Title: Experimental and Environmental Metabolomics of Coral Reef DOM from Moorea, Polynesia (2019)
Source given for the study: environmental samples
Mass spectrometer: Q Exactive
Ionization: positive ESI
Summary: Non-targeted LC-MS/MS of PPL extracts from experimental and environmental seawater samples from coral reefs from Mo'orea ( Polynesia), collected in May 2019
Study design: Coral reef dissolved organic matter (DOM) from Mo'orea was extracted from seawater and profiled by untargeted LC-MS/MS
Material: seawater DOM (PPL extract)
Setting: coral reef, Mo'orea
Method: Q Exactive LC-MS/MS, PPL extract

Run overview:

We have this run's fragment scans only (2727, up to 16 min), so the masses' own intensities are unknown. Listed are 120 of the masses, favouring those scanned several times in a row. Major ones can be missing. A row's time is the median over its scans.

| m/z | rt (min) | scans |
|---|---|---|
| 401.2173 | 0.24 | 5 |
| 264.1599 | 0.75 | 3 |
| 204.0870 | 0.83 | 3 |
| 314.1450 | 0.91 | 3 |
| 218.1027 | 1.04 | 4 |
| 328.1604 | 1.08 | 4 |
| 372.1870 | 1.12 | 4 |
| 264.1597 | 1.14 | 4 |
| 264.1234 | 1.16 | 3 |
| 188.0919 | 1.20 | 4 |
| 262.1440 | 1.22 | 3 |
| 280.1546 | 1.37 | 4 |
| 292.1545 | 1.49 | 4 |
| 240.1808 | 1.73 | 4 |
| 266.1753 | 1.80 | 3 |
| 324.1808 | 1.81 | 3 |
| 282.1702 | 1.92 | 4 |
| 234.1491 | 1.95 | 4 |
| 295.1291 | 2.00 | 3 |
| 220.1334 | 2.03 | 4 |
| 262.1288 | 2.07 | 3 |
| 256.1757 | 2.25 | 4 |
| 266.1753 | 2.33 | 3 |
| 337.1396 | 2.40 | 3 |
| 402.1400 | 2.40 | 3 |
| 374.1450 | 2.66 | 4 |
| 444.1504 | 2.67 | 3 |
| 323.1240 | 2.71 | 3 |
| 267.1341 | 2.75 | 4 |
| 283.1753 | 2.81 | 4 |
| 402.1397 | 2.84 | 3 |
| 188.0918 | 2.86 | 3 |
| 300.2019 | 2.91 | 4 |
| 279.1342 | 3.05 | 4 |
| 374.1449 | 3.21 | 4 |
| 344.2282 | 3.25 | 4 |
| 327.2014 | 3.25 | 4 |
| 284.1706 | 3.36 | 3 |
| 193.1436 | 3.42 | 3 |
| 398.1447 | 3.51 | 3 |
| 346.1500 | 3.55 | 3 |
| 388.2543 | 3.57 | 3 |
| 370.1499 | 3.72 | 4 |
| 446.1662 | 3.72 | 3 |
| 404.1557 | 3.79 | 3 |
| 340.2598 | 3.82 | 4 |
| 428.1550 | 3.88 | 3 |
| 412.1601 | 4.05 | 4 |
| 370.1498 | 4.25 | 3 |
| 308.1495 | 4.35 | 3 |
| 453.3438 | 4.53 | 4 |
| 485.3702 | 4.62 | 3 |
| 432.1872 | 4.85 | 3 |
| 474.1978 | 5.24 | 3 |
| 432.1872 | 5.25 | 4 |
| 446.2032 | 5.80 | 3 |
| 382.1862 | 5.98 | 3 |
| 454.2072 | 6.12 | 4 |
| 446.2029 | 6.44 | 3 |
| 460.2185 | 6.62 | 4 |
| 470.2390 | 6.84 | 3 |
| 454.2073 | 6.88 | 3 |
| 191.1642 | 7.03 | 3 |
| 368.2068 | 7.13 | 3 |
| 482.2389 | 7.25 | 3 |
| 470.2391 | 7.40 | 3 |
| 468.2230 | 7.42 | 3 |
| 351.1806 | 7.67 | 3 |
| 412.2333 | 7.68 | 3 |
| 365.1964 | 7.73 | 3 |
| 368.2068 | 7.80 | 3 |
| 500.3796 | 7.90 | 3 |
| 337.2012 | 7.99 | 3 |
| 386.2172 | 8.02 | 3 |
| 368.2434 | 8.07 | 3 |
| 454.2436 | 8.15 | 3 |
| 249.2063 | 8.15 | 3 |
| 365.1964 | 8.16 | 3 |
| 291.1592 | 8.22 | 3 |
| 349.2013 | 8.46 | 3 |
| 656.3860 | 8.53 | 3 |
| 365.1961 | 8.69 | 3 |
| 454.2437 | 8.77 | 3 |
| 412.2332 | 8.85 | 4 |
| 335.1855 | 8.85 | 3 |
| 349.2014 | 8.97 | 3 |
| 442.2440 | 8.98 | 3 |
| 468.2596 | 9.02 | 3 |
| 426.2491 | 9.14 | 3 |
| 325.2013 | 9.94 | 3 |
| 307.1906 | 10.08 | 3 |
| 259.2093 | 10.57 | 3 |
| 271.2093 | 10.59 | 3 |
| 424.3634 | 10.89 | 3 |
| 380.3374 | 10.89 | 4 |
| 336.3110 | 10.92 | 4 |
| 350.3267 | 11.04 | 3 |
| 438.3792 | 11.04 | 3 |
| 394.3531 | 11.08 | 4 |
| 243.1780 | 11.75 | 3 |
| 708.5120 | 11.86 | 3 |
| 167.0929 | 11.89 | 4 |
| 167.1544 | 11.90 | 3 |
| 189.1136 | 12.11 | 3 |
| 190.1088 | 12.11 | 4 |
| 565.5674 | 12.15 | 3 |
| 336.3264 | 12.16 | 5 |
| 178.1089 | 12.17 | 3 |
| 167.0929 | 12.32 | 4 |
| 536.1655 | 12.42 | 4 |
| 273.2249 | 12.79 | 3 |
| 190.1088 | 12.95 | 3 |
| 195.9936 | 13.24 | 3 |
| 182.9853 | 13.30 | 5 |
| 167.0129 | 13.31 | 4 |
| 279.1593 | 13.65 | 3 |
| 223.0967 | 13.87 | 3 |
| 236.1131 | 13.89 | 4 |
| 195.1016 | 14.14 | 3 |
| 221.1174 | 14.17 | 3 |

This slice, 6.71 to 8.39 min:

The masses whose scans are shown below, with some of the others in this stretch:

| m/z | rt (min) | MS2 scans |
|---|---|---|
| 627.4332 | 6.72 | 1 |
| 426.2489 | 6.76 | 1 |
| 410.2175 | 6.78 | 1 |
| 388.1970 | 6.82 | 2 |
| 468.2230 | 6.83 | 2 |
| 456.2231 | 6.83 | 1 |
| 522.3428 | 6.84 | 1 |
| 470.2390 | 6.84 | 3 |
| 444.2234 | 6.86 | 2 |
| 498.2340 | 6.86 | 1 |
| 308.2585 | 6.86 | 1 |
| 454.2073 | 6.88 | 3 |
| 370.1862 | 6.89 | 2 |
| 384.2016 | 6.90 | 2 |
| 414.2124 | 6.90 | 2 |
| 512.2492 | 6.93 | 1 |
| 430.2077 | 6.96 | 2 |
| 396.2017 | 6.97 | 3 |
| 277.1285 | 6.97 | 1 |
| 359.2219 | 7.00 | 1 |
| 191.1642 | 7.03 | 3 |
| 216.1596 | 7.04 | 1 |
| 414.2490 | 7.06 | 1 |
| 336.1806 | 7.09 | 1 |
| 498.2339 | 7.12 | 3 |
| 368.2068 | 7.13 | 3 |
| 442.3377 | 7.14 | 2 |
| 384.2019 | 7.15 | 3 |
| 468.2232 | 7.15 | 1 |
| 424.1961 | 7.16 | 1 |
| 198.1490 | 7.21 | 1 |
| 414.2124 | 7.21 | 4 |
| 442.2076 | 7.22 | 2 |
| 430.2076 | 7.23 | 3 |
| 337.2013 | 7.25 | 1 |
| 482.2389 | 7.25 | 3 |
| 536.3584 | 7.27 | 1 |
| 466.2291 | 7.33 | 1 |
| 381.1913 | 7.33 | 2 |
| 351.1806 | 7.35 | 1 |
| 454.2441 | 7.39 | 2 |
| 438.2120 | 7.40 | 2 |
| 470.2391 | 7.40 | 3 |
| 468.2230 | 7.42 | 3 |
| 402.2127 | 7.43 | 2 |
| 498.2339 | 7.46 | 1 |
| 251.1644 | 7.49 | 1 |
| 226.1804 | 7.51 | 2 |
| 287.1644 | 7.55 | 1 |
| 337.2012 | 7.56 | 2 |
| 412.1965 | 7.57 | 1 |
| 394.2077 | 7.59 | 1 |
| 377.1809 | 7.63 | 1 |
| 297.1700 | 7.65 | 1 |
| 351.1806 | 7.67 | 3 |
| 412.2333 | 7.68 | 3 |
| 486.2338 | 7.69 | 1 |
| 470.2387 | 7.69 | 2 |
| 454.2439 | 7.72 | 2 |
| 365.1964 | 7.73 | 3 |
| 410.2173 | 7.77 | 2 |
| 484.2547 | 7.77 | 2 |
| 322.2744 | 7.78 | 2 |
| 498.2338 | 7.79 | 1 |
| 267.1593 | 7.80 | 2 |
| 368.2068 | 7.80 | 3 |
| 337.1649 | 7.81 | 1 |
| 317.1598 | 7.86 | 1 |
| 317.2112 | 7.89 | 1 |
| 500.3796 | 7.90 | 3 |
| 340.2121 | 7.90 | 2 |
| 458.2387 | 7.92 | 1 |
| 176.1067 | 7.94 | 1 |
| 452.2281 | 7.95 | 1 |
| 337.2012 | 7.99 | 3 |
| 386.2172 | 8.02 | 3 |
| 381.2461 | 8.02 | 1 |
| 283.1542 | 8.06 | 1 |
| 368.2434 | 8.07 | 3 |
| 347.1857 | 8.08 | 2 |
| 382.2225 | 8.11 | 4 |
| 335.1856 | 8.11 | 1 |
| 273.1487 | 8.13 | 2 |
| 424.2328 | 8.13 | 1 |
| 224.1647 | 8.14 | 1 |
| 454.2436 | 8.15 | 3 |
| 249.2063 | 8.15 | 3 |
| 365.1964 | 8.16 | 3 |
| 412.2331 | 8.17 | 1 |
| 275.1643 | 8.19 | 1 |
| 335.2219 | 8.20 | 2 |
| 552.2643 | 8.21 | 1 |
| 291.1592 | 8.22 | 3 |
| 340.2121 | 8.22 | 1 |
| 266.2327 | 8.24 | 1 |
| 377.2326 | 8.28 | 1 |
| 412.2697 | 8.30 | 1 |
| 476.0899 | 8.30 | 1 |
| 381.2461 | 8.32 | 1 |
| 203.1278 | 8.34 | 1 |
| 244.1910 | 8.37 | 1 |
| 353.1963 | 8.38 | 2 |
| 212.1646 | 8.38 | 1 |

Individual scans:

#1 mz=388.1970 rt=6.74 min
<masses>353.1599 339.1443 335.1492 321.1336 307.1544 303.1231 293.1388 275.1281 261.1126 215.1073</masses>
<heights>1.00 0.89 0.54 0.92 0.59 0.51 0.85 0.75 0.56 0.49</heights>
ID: C18H30NO8+; most likely C18H26O8 as [M+NH4]+. No structure assigned. Confidence 0.99.
Fragment ions: 261.1126 = C15H17O4+ | 275.1281 = C16H19O4+ | 293.1388 = C16H21O5+ | 303.1231 = C17H19O5+ | 307.1544 = C17H23O5+ | 321.1336 = C17H21O6+ | 335.1492 = C18H23O6+ (loss of 2 H2O + NH3) | 339.1443 = C17H23O7+ | 353.1599 = C18H25O7+ (loss of H2O + NH3)

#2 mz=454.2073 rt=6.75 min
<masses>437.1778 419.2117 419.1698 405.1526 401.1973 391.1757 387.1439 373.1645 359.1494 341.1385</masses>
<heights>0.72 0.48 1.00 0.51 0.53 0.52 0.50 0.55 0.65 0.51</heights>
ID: C22H32NO9+; most likely C22H28O9 as [M+NH4]+. No structure assigned. Confidence 0.97.
Fragment ions: 341.1385 = C20H21O5+ | 359.1494 = C20H23O6+ | 373.1645 = C21H25O6+ | 387.1439 = C21H23O7+ | 391.1757 = C21H27O7+ (loss of CH5NO2) | 419.1698 = C22H27O8+ (loss of H2O + NH3)

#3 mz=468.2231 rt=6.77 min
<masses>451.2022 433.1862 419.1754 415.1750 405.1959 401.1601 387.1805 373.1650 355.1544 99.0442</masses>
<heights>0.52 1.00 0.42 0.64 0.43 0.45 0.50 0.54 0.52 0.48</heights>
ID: C23H34NO9+; most likely C23H30O9 as [M+NH4]+. No structure assigned. Confidence 0.94.
Fragment ions: 99.0442 = C5H7O2+ | 355.1544 = C21H23O5+ | 373.1650 = C21H25O6+ | 387.1805 = C22H27O6+ | 401.1601 = C22H25O7+ | 415.1750 = C23H27O7+ (loss of 2 H2O + NH3) | 433.1862 = C23H29O8+ (loss of H2O + NH3)

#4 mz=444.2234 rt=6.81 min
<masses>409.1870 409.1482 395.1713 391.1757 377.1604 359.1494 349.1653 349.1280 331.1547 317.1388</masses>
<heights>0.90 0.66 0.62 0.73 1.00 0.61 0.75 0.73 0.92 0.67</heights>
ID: C21H34NO9+; most likely C21H30O9 as [M+NH4]+. No structure assigned. Confidence 0.94.
Fragment ions: 317.1388 = C18H21O5+ | 331.1547 = C19H23O5+ | 349.1280 = C18H21O7+ | 349.1653 = C19H25O6+ | 359.1494 = C20H23O6+ | 377.1604 = C20H25O7+ | 391.1757 = C21H27O7+ (loss of 2 H2O + NH3) | 395.1713 = C20H27O8+ | 409.1870 = C21H29O8+ (loss of H2O + NH3)

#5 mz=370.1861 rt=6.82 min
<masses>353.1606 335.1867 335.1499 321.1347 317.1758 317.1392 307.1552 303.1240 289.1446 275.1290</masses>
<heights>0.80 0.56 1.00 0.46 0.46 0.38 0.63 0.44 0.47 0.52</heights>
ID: C18H28NO7+; most likely C18H24O7 as [M+NH4]+. No structure assigned. Confidence 0.98.
Fragment ions: 275.1290 = C16H19O4+ | 289.1446 = C17H21O4+ | 303.1240 = C17H19O5+ | 307.1552 = C17H23O5+ (loss of CH5NO2) | 317.1392 = C18H21O5+ (loss of 2 H2O + NH3) | 321.1347 = C17H21O6+ | 335.1499 = C18H23O6+ (loss of H2O + NH3) | 353.1606 = C18H25O7+ (loss of NH3)

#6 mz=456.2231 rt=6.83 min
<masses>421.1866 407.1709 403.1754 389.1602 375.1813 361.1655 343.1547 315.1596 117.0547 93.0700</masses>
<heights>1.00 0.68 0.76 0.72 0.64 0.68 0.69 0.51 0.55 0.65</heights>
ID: C22H34NO9+; most likely C22H30O9 as [M+NH4]+. No structure assigned. Confidence 0.96.
Fragment ions: 93.0700 = C7H9+ | 117.0547 = C5H9O3+ | 315.1596 = C19H23O4+ | 343.1547 = C20H23O5+ | 361.1655 = C20H25O6+ | 375.1813 = C21H27O6+ | 389.1602 = C21H25O7+ | 403.1754 = C22H27O7+ (loss of 2 H2O + NH3) | 407.1709 = C21H27O8+ | 421.1866 = C22H29O8+ (loss of H2O + NH3)

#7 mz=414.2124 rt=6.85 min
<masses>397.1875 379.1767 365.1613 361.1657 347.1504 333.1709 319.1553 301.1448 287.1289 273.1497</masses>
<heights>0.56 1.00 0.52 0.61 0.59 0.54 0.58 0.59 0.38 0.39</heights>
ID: C20H32NO8+; most likely C20H28O8 as [M+NH4]+. No structure assigned. Confidence 0.98.
Fragment ions: 273.1497 = C17H21O3+ | 287.1289 = C17H19O4+ | 301.1448 = C18H21O4+ | 319.1553 = C18H23O5+ | 333.1709 = C19H25O5+ | 347.1504 = C19H23O6+ | 361.1657 = C20H25O6+ (loss of 2 H2O + NH3) | 379.1767 = C20H27O7+ (loss of H2O + NH3) | 397.1875 = C20H29O8+ (loss of NH3)

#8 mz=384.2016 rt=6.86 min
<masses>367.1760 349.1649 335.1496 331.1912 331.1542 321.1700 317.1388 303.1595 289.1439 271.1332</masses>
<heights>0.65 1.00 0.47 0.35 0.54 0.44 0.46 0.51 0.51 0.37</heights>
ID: C19H30NO7+; most likely C19H26O7 as [M+NH4]+. No structure assigned. Confidence 0.98.
Fragment ions: 271.1332 = C17H19O3+ | 289.1439 = C17H21O4+ | 303.1595 = C18H23O4+ | 317.1388 = C18H21O5+ | 321.1700 = C18H25O5+ (loss of CH5NO2) | 331.1542 = C19H23O5+ (loss of 2 H2O + NH3) | 335.1496 = C18H23O6+ | 349.1649 = C19H25O6+ (loss of H2O + NH3) | 367.1760 = C19H27O7+ (loss of NH3)

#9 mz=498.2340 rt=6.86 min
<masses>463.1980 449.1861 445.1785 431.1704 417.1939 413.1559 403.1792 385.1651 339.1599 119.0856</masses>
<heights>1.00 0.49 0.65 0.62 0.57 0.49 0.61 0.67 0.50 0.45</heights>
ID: C24H36NO10+; most likely C24H32O10 as [M+NH4]+. No structure assigned. Confidence 0.96.
Fragment ions: 119.0856 = C9H11+ | 339.1599 = C21H23O4+ | 385.1651 = C22H25O6+ | 431.1704 = C23H27O8+ | 463.1980 = C24H31O9+ (loss of H2O + NH3)

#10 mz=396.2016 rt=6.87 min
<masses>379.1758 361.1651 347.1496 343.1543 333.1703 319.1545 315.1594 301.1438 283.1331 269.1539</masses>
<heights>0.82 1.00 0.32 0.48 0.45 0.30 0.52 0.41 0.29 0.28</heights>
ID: C20H30NO7+; most likely C20H26O7 as [M+NH4]+. No structure assigned. Confidence 0.97.
Fragment ions: 269.1539 = C18H21O2+ | 283.1331 = C18H19O3+ | 301.1438 = C18H21O4+ | 315.1594 = C19H23O4+ | 319.1545 = C18H23O5+ (loss of C2H7NO2) | 333.1703 = C19H25O5+ (loss of CH5NO2) | 343.1543 = C20H23O5+ (loss of 2 H2O + NH3) | 347.1496 = C19H23O6+ | 361.1651 = C20H25O6+ (loss of H2O + NH3) | 379.1758 = C20H27O7+ (loss of NH3)

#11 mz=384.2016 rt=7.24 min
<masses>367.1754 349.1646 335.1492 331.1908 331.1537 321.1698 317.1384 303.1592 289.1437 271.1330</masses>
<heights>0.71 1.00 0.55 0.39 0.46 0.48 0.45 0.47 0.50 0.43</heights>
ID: C19H30NO7+; most likely C19H26O7 as [M+NH4]+. No structure assigned. Confidence 0.97.
Fragment ions: 271.1330 = C17H19O3+ | 289.1437 = C17H21O4+ | 303.1592 = C18H23O4+ | 317.1384 = C18H21O5+ | 321.1698 = C18H25O5+ (loss of CH5NO2) | 331.1537 = C19H23O5+ (loss of 2 H2O + NH3) | 335.1492 = C18H23O6+ | 349.1646 = C19H25O6+ (loss of H2O + NH3) | 367.1754 = C19H27O7+ (loss of NH3)

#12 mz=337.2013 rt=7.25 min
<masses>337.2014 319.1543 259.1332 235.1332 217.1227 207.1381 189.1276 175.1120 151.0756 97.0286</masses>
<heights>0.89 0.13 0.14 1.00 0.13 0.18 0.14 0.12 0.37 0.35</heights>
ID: Composition C19H29O5+; not identified further. Confidence 0.99.
Fragment ions: 97.0286 = C5H5O2+ | 151.0756 = C9H11O2+ (loss of C10H18O3) | 175.1120 = C12H15O+ (loss of C7H14O4) | 189.1276 = C13H17O+ (loss of C6H12O4) | 207.1381 = C13H19O2+ (loss of C6H10O3) | 217.1227 = C14H17O2+ (loss of C5H12O3) | 235.1332 = C14H19O3+ (loss of C5H10O2) | 259.1332 = C16H19O3+ | 337.2014 = C19H29O5+ precursor

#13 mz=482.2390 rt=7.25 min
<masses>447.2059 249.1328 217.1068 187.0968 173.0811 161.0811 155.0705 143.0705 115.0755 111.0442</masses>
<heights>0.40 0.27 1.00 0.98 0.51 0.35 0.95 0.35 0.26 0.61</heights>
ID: C24H36NO9+; most likely C24H32O9 as [M+NH4]+. No structure assigned. Confidence 0.90.
Fragment ions: 111.0442 = C6H7O2+ | 115.0755 = C6H11O2+ | 143.0705 = C7H11O3+ | 155.0705 = C8H11O3+ | 161.0811 = C7H13O4+ | 173.0811 = C8H13O4+ | 187.0968 = C9H15O4+ | 217.1068 = C10H17O5+ | 249.1328 = C11H21O6+

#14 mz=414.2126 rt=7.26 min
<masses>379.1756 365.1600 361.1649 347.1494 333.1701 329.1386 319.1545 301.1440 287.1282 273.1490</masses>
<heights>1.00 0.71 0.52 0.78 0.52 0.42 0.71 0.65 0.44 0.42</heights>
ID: C20H32NO8+; most likely C20H28O8 as [M+NH4]+. No structure assigned. Confidence 0.97.
Fragment ions: 273.1490 = C17H21O3+ | 287.1282 = C17H19O4+ | 301.1440 = C18H21O4+ | 319.1545 = C18H23O5+ | 329.1386 = C19H21O5+ | 333.1701 = C19H25O5+ | 347.1494 = C19H23O6+ | 361.1649 = C20H25O6+ (loss of 2 H2O + NH3) | 365.1600 = C19H25O7+ | 379.1756 = C20H27O7+ (loss of H2O + NH3)

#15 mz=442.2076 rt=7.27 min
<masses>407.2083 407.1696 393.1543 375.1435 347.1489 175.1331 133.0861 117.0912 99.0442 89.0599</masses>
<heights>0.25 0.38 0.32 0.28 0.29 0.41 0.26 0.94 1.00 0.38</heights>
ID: C21H32NO9+; most likely C21H28O9 as [M+NH4]+. No structure assigned. Confidence 0.95.
Fragment ions: 89.0599 = C4H9O2+ | 99.0442 = C5H7O2+ | 117.0912 = C6H13O2+ | 133.0861 = C6H13O3+ | 175.1331 = C9H19O3+ | 347.1489 = C19H23O6+ | 375.1435 = C20H23O7+ | 393.1543 = C20H25O8+ | 407.1696 = C21H27O8+ (loss of H2O + NH3)

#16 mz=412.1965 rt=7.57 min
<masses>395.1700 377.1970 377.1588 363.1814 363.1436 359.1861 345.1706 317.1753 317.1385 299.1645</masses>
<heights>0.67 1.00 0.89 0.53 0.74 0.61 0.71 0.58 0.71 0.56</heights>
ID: C20H30NO8+; most likely C20H26O8 as [M+NH4]+. No structure assigned. Confidence 0.99.
Fragment ions: 299.1645 = C19H23O3+ | 317.1385 = C18H21O5+ | 317.1753 = C19H25O4+ (loss of CH5NO4) | 363.1436 = C19H23O7+ | 377.1588 = C20H25O7+ (loss of H2O + NH3) | 395.1700 = C20H27O8+ (loss of NH3)

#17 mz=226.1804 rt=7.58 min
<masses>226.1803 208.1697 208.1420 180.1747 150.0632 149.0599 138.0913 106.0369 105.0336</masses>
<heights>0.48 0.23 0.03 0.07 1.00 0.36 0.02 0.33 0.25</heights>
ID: Composition C13H24NO2+; not identified further. A better scan would help confirm this. Much of the strong signal is not assigned to this ion.

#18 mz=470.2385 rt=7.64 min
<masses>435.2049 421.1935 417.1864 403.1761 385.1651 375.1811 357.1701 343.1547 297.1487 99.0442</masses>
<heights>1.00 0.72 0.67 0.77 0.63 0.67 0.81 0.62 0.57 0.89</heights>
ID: C23H36NO9+; most likely C23H32O9 as [M+NH4]+. No structure assigned. Confidence 0.96.
Fragment ions: 99.0442 = C5H7O2+ | 343.1547 = C20H23O5+ | 357.1701 = C21H25O5+ | 375.1811 = C21H27O6+ | 385.1651 = C22H25O6+ | 403.1761 = C22H27O7+

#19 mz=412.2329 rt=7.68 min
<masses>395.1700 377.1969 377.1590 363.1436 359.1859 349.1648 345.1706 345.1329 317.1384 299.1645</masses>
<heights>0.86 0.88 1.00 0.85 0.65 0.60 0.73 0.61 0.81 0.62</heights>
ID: C21H34NO7+; most likely C21H30O7 as [M+NH4]+. No structure assigned. Confidence 0.98.
Fragment ions: 299.1645 = C19H23O3+ | 317.1384 = C18H21O5+ | 345.1706 = C20H25O5+ | 349.1648 = C19H25O6+ | 359.1859 = C21H27O5+ (loss of 2 H2O + NH3) | 377.1969 = C21H29O6+ (loss of H2O + NH3)

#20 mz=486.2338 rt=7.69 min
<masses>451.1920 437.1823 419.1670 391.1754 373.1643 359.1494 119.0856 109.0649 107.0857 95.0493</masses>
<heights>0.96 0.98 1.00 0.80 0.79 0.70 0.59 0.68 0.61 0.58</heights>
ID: Composition C23H36NO10+; not identified further. Confidence 0.99.
Fragment ions: 95.0493 = C6H7O+ | 107.0857 = C8H11+ | 109.0649 = C7H9O+ | 119.0856 = C9H11+ | 359.1494 = C20H23O6+ | 373.1643 = C21H25O6+ | 391.1754 = C21H27O7+ | 437.1823 = C22H29O9+

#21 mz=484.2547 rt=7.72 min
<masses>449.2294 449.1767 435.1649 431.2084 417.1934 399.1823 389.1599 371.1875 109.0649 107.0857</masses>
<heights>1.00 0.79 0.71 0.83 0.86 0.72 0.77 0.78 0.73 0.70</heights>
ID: C24H38NO9+; most likely C24H34O9 as [M+NH4]+. No structure assigned. Confidence 0.95.
Fragment ions: 107.0857 = C8H11+ | 109.0649 = C7H9O+ | 389.1599 = C21H25O7+ | 431.2084 = C24H31O7+ (loss of 2 H2O + NH3)

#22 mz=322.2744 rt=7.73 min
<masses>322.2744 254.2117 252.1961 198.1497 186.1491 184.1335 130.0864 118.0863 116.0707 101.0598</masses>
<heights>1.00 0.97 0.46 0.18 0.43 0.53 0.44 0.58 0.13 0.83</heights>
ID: C20H36NO2+; most likely C20H35NO2 as [M+H]+. No structure assigned. Confidence 0.89.
Fragment ions: 101.0598 = C5H9O2+ | 116.0707 = C5H10NO2+ | 118.0863 = C5H12NO2+ | 130.0864 = C6H12NO2+ (loss of C14H24) | 184.1335 = C10H18NO2+ (loss of C10H18) | 186.1491 = C10H20NO2+ (loss of C10H16) | 198.1497 = C11H20NO2+ (loss of C9H16) | 252.1961 = C15H26NO2+ (loss of C5H10) | 254.2117 = C15H28NO2+ (loss of C5H8) | 322.2744 = C20H36NO2+ precursor

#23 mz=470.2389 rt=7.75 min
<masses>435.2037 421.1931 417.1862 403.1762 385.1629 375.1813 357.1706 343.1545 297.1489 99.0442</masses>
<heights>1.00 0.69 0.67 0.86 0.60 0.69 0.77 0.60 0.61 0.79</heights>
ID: C23H36NO9+; most likely C23H32O9 as [M+NH4]+. No structure assigned. Confidence 0.96.
Fragment ions: 99.0442 = C5H7O2+ | 343.1545 = C20H23O5+ | 357.1706 = C21H25O5+ | 375.1813 = C21H27O6+ | 403.1762 = C22H27O7+

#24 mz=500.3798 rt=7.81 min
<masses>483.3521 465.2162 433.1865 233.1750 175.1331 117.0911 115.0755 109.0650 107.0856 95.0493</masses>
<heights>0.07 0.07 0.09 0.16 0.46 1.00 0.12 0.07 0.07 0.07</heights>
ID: Likely PPG (8), CC(O)COC(C)COC(C)COC(C)COC(C)COC(C)COC(C)COC(C)CO or a close isomer (C24H50O9, [M+NH4]+). Confidence 0.82. Likely class: Organooxygen compounds.
Fragment ions: 95.0493 = C6H7O+ | 107.0856 = C8H11+ | 109.0650 = C7H9O+ | 115.0755 = C6H11O2+ | 117.0911 = C6H13O2+ | 175.1331 = C9H19O3+ | 233.1750 = C12H25O4+ | 483.3521 = C24H51O9+ (loss of NH3)
Possible structures for C24H50O9 [M+NH4]+ (probability): 0.22 PPG (8), CC(O)COC(C)COC(C)COC(C)COC(C)COC(C)COC(C)COC(C)CO | 0.78 other

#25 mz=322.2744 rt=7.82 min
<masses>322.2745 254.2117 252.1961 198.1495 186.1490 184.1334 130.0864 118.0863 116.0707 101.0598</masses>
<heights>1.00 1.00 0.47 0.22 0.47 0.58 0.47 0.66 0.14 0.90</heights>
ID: C20H36NO2+; most likely C20H35NO2 as [M+H]+. No structure assigned. Confidence 0.89.
Fragment ions: 101.0598 = C5H9O2+ | 116.0707 = C5H10NO2+ | 118.0863 = C5H12NO2+ | 130.0864 = C6H12NO2+ (loss of C14H24) | 184.1334 = C10H18NO2+ (loss of C10H18) | 186.1490 = C10H20NO2+ (loss of C10H16) | 198.1495 = C11H20NO2+ (loss of C9H16) | 252.1961 = C15H26NO2+ (loss of C5H10) | 254.2117 = C15H28NO2+ (loss of C5H8) | 322.2745 = C20H36NO2+ precursor

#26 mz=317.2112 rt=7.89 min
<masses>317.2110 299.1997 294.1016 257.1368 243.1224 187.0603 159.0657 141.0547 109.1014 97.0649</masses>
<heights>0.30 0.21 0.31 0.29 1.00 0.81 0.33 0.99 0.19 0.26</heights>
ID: Composition C20H29O3+; not identified further. Confidence 1.00.
Fragment ions: 97.0649 = C6H9O+ | 109.1014 = C8H13+ | 141.0547 = C7H9O3+ (loss of C13H20) | 317.2110 = C20H29O3+ precursor

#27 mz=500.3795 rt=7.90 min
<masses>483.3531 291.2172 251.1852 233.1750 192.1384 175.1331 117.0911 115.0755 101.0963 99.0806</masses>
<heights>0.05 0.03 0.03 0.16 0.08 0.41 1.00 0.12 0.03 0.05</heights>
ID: Likely PPG (8), CC(O)COC(C)COC(C)COC(C)COC(C)COC(C)COC(C)COC(C)CO (C24H50O9, [M+NH4]+). Confidence 0.75.
Fragment ions: 99.0806 = C6H11O+ | 115.0755 = C6H11O2+ | 117.0911 = C6H13O2+ | 175.1331 = C9H19O3+ | 192.1384 = C12H18NO+ | 233.1750 = C12H25O4+ | 483.3531 = C24H51O9+ (loss of NH3)
Possible structures for C24H50O9 [M+NH4]+ (probability): 0.75 PPG (8), CC(O)COC(C)COC(C)COC(C)COC(C)COC(C)COC(C)COC(C)CO | 0.05 OCCCOCCCOCCCOCCCOCCCOCCCOCCCOCCCO | 0.04 CC(O)COC(C)COC(C)COC(C)COCC(C)OCC(C)OCC(C)OCC(C)O | 0.16 other

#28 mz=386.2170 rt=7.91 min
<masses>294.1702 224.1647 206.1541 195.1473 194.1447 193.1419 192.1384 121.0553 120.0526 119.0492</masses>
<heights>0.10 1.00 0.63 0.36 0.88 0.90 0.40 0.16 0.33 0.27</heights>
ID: Ion formula probably C19H32NO7+. A better scan would help confirm this.

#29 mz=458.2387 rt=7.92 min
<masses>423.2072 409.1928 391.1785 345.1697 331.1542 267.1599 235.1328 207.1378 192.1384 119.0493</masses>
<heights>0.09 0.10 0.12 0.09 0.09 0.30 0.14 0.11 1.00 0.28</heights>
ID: Ion formula probably C22H36NO9+. Confidence 0.72.
Fragment ions: 119.0493 = C8H7O+ | 192.1384 = C12H18NO+ | 207.1378 = C13H19O2+ | 235.1328 = C14H19O3+ | 267.1599 = C15H23O4+ (loss of C7H13NO5) | 331.1542 = C19H23O5+ | 345.1697 = C20H25O5+

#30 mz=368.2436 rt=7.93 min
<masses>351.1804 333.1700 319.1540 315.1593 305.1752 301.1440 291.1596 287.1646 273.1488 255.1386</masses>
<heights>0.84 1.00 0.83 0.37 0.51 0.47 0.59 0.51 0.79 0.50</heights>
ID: C20H34NO5+; most likely C20H30O5 as [M+NH4]+. No structure assigned.

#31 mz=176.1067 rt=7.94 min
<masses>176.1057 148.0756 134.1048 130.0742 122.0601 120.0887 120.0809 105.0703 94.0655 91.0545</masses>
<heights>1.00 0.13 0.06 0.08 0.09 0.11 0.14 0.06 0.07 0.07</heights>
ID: Ion formula probably C11H14NO+. A better scan would help confirm this. Confidence 0.85.
Fragment ions: 91.0545 = C7H7+ (loss of C4H7NO) | 94.0655 = C6H8N+ (loss of C5H6O) | 105.0703 = C8H9+ (loss of C3H5NO) | 120.0809 = C8H10N+ (loss of C3H4O) | 122.0601 = C7H8NO+ (loss of C4H6) | 148.0756 = C9H10NO+ (loss of C2H4) | 176.1057 = C11H14NO+ precursor

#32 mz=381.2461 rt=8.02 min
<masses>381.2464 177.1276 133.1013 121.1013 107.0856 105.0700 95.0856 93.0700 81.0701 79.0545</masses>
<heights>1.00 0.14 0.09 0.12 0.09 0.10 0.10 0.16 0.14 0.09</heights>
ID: Formula candidates: C22H37O3S+ 0.51. Under C22H37O3S+: fragments: 177.1276 C12H17O+, 133.1013 C10H13+, 121.1013 C9H13+, 107.0856 C8H11+, 105.0700 C8H9+, 95.0856 C7H11+, 93.0700 C7H9+, 81.0701 C6H9+, 79.0545 C6H7+. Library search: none.

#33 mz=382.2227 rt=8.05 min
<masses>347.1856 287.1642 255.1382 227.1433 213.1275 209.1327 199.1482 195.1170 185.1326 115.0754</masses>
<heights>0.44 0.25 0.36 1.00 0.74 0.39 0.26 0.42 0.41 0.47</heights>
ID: C20H32NO6+; most likely C20H28O6 as [M+NH4]+. No structure assigned. Confidence 0.98.
Fragment ions: 115.0754 = C6H11O2+ | 185.1326 = C14H17+ (loss of C6H15NO6) | 195.1170 = C15H15+ | 199.1482 = C15H19+ (loss of C5H13NO6) | 209.1327 = C16H17+ | 255.1382 = C17H19O2+ | 287.1642 = C18H23O3+ | 347.1856 = C20H27O5+ (loss of H2O + NH3)

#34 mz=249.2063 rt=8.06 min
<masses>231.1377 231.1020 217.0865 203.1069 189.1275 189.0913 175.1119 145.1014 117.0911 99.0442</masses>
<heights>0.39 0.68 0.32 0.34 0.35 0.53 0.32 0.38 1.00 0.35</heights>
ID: C13H29O4+; most likely C13H28O4 as [M+H]+. No structure assigned. Much of the strong signal is not assigned to this ion.

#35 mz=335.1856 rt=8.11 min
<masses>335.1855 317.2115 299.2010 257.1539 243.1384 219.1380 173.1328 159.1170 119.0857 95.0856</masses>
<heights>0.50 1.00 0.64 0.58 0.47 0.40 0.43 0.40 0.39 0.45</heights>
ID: Composition C19H27O5+; not identified further. A better scan would help confirm this. Confidence 0.93.
Fragment ions: 95.0856 = C7H11+ | 119.0857 = C9H11+ | 159.1170 = C12H15+ (loss of C7H12O5) | 173.1328 = C13H17+ (loss of C6H10O5) | 219.1380 = C14H19O2+ (loss of C5H8O3) | 243.1384 = C16H19O2+ (loss of C3H8O3) | 257.1539 = C17H21O2+ (loss of C2H6O3) | 335.1855 = C19H27O5+ precursor

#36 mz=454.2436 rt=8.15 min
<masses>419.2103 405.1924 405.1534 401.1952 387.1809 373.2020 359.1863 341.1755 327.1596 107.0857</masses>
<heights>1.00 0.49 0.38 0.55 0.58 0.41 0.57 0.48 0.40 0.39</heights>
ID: C23H36NO8+; most likely C23H32O8 as [M+NH4]+. No structure assigned. Confidence 0.98. Likely class: Prenol lipids.
Fragment ions: 107.0857 = C8H11+ | 327.1596 = C20H23O4+ | 341.1755 = C21H25O4+ | 359.1863 = C21H27O5+ | 373.2020 = C22H29O5+ | 387.1809 = C22H27O6+ | 401.1952 = C23H29O6+ (loss of 2 H2O + NH3) | 405.1924 = C22H29O7+

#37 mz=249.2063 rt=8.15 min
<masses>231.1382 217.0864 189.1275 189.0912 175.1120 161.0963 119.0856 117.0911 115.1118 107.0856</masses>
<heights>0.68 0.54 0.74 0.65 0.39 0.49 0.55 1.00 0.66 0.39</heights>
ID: C13H29O4+; most likely C13H28O4 as [M+H]+. No structure assigned. Much of the strong signal is not assigned to this ion.

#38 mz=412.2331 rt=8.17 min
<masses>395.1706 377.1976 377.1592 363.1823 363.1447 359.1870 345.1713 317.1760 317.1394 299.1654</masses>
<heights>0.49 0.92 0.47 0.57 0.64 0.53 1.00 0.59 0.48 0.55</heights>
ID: C21H34NO7+; most likely C21H30O7 as [M+NH4]+. No structure assigned. Confidence 0.95.
Fragment ions: 299.1654 = C19H23O3+ | 317.1394 = C18H21O5+ | 317.1760 = C19H25O4+ | 377.1976 = C21H29O6+ (loss of H2O + NH3)

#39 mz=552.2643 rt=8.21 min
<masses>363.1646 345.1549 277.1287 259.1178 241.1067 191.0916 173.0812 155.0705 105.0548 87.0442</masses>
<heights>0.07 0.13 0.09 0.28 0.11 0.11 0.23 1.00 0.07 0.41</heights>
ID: Likely CC(O)CC(=O)OC(C)CC(=O)OC(C)CC(=O)OC(C)CC(=O)OC(C)CC(=O)OC(C)CC(=O)O (C24H38O13, [M+NH4]+). Confidence 0.75.
Fragment ions: 87.0442 = C4H7O2+ | 105.0548 = C4H9O3+ | 155.0705 = C8H11O3+ | 173.0812 = C8H13O4+ | 191.0916 = C8H15O5+ | 241.1067 = C12H17O5+ | 259.1178 = C12H19O6+ | 277.1287 = C12H21O7+ | 345.1549 = C16H25O8+ | 363.1646 = C16H27O9+ (loss of C8H15NO4)
Possible structures for C24H38O13 [M+NH4]+ (probability): 0.75 CC(O)CC(=O)OC(C)CC(=O)OC(C)CC(=O)OC(C)CC(=O)OC(C)CC(=O)OC(C)CC(=O)O | 0.25 other

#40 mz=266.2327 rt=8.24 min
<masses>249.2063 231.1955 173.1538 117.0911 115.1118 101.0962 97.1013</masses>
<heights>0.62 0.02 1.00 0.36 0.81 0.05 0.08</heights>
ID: Likely Tri(propylene glycol) butyl ether, CCCCOCC(C)OCC(C)OCC(C)O (C13H28O4, [M+NH4]+). Confidence 0.71. Likely class: Organooxygen compounds.
Fragment ions: 97.1013 = C7H13+ | 101.0962 = C6H13O+ | 115.1118 = C7H15O+ (piece *C(C)COCCCC) | 117.0911 = C6H13O2+ (piece *CC(C)OCC(C)O) | 173.1538 = C10H21O2+ (piece *C(C)COC(C)COCCCC) | 249.2063 = C13H29O4+ (loss of NH3)
Possible structures for C13H28O4 [M+NH4]+ (probability): 0.71 Tri(propylene glycol) butyl ether, CCCCOCC(C)OCC(C)OCC(C)O | 0.08 3-[3-(3-butoxypropoxy)propoxy]propan-1-ol, CCCCOCCCOCCCOCCCO | 0.21 other

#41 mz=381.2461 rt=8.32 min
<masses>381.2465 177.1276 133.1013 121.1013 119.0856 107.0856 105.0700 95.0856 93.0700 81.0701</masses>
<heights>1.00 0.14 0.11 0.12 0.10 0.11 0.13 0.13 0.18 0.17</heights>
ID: Formula candidates: C22H37O3S+ 0.56. Under C22H37O3S+: assigned product ions: 177.1276 C12H17O+, 133.1013 C10H13+, 121.1013 C9H13+, 119.0856 C9H11+, 107.0856 C8H11+, 105.0700 C8H9+, 95.0856 C7H11+, 93.0700 C7H9+, 81.0701 C6H9+. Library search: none.

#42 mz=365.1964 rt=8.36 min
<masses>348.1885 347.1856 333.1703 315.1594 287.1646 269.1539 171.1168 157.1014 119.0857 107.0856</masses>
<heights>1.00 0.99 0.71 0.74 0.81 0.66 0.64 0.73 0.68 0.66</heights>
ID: C20H29O6+; most likely C20H28O6 as [M+H]+. No structure assigned. Confidence 0.91.
Fragment ions: 107.0856 = C8H11+ | 119.0857 = C9H11+ | 157.1014 = C12H13+ | 171.1168 = C13H15+ (loss of C7H14O6) | 269.1539 = C18H21O2+ | 287.1646 = C18H23O3+ (loss of C2H6O3) | 315.1594 = C19H23O4+ | 333.1703 = C19H25O5+ (loss of CH4O) | 347.1856 = C20H27O5+ (loss of H2O)

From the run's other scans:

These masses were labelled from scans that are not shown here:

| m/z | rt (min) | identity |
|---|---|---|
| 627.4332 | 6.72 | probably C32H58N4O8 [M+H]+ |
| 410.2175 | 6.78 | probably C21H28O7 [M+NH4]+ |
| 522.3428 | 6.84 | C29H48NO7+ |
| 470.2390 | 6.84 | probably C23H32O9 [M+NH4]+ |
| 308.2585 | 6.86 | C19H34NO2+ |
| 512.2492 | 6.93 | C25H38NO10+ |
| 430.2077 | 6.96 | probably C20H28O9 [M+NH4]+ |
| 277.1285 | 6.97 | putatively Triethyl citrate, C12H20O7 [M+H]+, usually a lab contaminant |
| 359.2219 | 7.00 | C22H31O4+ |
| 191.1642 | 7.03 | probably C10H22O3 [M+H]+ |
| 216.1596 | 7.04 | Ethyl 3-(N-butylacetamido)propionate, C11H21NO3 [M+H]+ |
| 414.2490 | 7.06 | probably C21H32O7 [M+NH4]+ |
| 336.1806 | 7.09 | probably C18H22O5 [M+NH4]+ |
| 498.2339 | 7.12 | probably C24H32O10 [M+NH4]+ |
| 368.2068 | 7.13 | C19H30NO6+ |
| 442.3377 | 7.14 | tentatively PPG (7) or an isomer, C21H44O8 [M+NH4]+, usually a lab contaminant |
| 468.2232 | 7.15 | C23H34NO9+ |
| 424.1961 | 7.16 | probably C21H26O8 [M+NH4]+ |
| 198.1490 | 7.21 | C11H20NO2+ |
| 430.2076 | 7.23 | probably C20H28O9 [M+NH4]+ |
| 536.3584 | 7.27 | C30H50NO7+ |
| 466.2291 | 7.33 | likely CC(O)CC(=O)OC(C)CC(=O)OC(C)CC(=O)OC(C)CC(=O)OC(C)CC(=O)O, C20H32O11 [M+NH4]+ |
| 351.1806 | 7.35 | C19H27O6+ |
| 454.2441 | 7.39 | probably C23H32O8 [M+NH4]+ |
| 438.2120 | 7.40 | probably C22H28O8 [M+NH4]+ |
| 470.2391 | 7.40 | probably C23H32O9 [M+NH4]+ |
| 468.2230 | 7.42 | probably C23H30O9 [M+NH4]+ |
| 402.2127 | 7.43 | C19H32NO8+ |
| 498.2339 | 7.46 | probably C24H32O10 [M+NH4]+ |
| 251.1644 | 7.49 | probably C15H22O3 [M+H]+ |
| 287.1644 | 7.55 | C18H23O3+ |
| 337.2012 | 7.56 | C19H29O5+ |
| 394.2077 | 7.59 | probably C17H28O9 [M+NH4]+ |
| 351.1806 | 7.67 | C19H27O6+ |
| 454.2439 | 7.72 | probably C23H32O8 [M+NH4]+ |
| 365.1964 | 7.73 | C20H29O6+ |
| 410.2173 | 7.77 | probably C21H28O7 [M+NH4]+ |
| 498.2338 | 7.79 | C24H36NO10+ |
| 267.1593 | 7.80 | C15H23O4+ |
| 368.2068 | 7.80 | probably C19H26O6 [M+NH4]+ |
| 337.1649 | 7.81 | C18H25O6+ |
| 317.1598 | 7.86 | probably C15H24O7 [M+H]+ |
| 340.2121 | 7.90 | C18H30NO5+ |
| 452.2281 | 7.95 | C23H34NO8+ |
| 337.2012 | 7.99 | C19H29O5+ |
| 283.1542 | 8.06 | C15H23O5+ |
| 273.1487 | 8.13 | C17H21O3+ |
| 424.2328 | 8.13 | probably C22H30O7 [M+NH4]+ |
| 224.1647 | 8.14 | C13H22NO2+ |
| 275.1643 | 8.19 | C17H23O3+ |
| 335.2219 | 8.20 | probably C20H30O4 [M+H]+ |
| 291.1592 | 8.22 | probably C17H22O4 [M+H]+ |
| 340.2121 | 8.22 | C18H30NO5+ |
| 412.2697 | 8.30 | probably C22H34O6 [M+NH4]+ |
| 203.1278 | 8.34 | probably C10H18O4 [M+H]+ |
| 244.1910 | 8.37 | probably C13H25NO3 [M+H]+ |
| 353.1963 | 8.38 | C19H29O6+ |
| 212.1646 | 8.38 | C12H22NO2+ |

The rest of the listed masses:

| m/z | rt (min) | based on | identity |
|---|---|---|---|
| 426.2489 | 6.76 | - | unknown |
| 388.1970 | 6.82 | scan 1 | probably C18H26O8 [M+NH4]+ |
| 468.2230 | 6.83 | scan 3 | probably C23H30O9 [M+NH4]+ |
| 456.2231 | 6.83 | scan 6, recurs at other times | probably C22H30O9 [M+NH4]+ (perhaps background, or a peak's tail) |
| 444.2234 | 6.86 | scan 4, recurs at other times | probably C21H30O9 [M+NH4]+ (perhaps background, or a peak's tail) |
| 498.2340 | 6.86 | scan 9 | probably C24H32O10 [M+NH4]+ |
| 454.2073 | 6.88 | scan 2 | probably C22H28O9 [M+NH4]+ |
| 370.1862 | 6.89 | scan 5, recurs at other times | probably C18H24O7 [M+NH4]+ (perhaps background, or a peak's tail) |
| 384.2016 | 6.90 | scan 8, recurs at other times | probably C19H26O7 [M+NH4]+ (perhaps background, or a peak's tail) |
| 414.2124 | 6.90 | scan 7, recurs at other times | probably C20H28O8 [M+NH4]+ (perhaps background, or a peak's tail) |
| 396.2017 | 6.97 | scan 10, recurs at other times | probably C20H26O7 [M+NH4]+ (perhaps background, or a peak's tail) |
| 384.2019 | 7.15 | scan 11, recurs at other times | probably C19H26O7 [M+NH4]+ (perhaps background, or a peak's tail) |
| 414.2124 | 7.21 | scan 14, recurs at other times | probably C20H28O8 [M+NH4]+ (perhaps background, or a peak's tail) |
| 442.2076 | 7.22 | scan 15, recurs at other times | probably C21H28O9 [M+NH4]+ (perhaps background, or a peak's tail) |
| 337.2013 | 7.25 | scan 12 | C19H29O5+ |
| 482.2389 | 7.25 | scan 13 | probably C24H32O9 [M+NH4]+ |
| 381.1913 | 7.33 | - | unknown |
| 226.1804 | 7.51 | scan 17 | probably C13H24NO2+ (the spectrum may be mixed) |
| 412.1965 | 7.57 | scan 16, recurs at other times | probably C20H26O8 [M+NH4]+ (perhaps background, or a peak's tail) |
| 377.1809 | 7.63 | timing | probably [M+H]+ of the molecule that gives 394.2077 (C17H28O9) |
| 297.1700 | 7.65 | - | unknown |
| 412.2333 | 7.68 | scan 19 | probably C21H30O7 [M+NH4]+ |
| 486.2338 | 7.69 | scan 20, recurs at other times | C23H36NO10+ (perhaps background, or a peak's tail) |
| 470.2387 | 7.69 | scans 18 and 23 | probably C23H32O9 [M+NH4]+ |
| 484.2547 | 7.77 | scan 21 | probably C24H34O9 [M+NH4]+ |
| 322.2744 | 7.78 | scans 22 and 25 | probably C20H35NO2 [M+H]+ |
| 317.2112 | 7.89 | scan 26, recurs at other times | C20H29O3+ (perhaps background, or a peak's tail) |
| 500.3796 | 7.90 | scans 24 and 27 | likely PPG (8) or an isomer, C24H50O9 [M+NH4]+, usually a lab contaminant |
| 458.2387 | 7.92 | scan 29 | tentatively C22H36NO9+ |
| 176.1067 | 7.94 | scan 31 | tentatively C11H14NO+ |
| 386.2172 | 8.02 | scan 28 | tentatively C19H32NO7+ |
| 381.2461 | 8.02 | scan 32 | unknown |
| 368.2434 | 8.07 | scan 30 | probably C20H30O5 [M+NH4]+ |
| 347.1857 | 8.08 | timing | probably [M+H-H2O]+ of the molecule that gives 365.1964 (C20H28O6) |
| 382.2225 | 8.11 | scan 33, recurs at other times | probably C20H28O6 [M+NH4]+ (perhaps background, or a peak's tail) |
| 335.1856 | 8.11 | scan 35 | probably C19H27O5+ |
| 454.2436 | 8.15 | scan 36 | probably C23H32O8 [M+NH4]+ |
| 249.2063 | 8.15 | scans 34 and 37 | probably C13H28O4 [M+H]+ (the spectrum may be mixed) |
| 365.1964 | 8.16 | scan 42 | probably C20H28O6 [M+H]+ |
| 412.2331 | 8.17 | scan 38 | probably C21H30O7 [M+NH4]+ |
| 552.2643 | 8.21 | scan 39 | likely CC(O)CC(=O)OC(C)CC(=O)OC(C)CC(=O)OC(C)CC(=O)OC(C)CC(=O)OC(C)CC(=O)O, C24H38O13 [M+NH4]+, usually a lab contaminant |
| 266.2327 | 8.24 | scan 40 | likely Tri(propylene glycol) butyl ether, C13H28O4 [M+NH4]+, usually a lab contaminant |
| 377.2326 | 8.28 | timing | probably [M+H-H2O]+ of the molecule that gives 412.2697 (C22H34O6) |
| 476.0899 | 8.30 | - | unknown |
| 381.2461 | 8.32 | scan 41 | unknown |

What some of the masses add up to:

- At 7.59 min, 2 masses probably come from one molecule, C17H28O9: 394.2077 [M+NH4]+ and 377.1809 [M+H]+.
- At 8.16 min, 2 masses probably come from one molecule, C20H28O6: 365.1964 [M+H]+ and 347.1857 [M+H-H2O]+.
- At 8.30 min, 2 masses probably come from one molecule, C22H34O6: 412.2697 [M+NH4]+ and 377.2326 [M+H-H2O]+.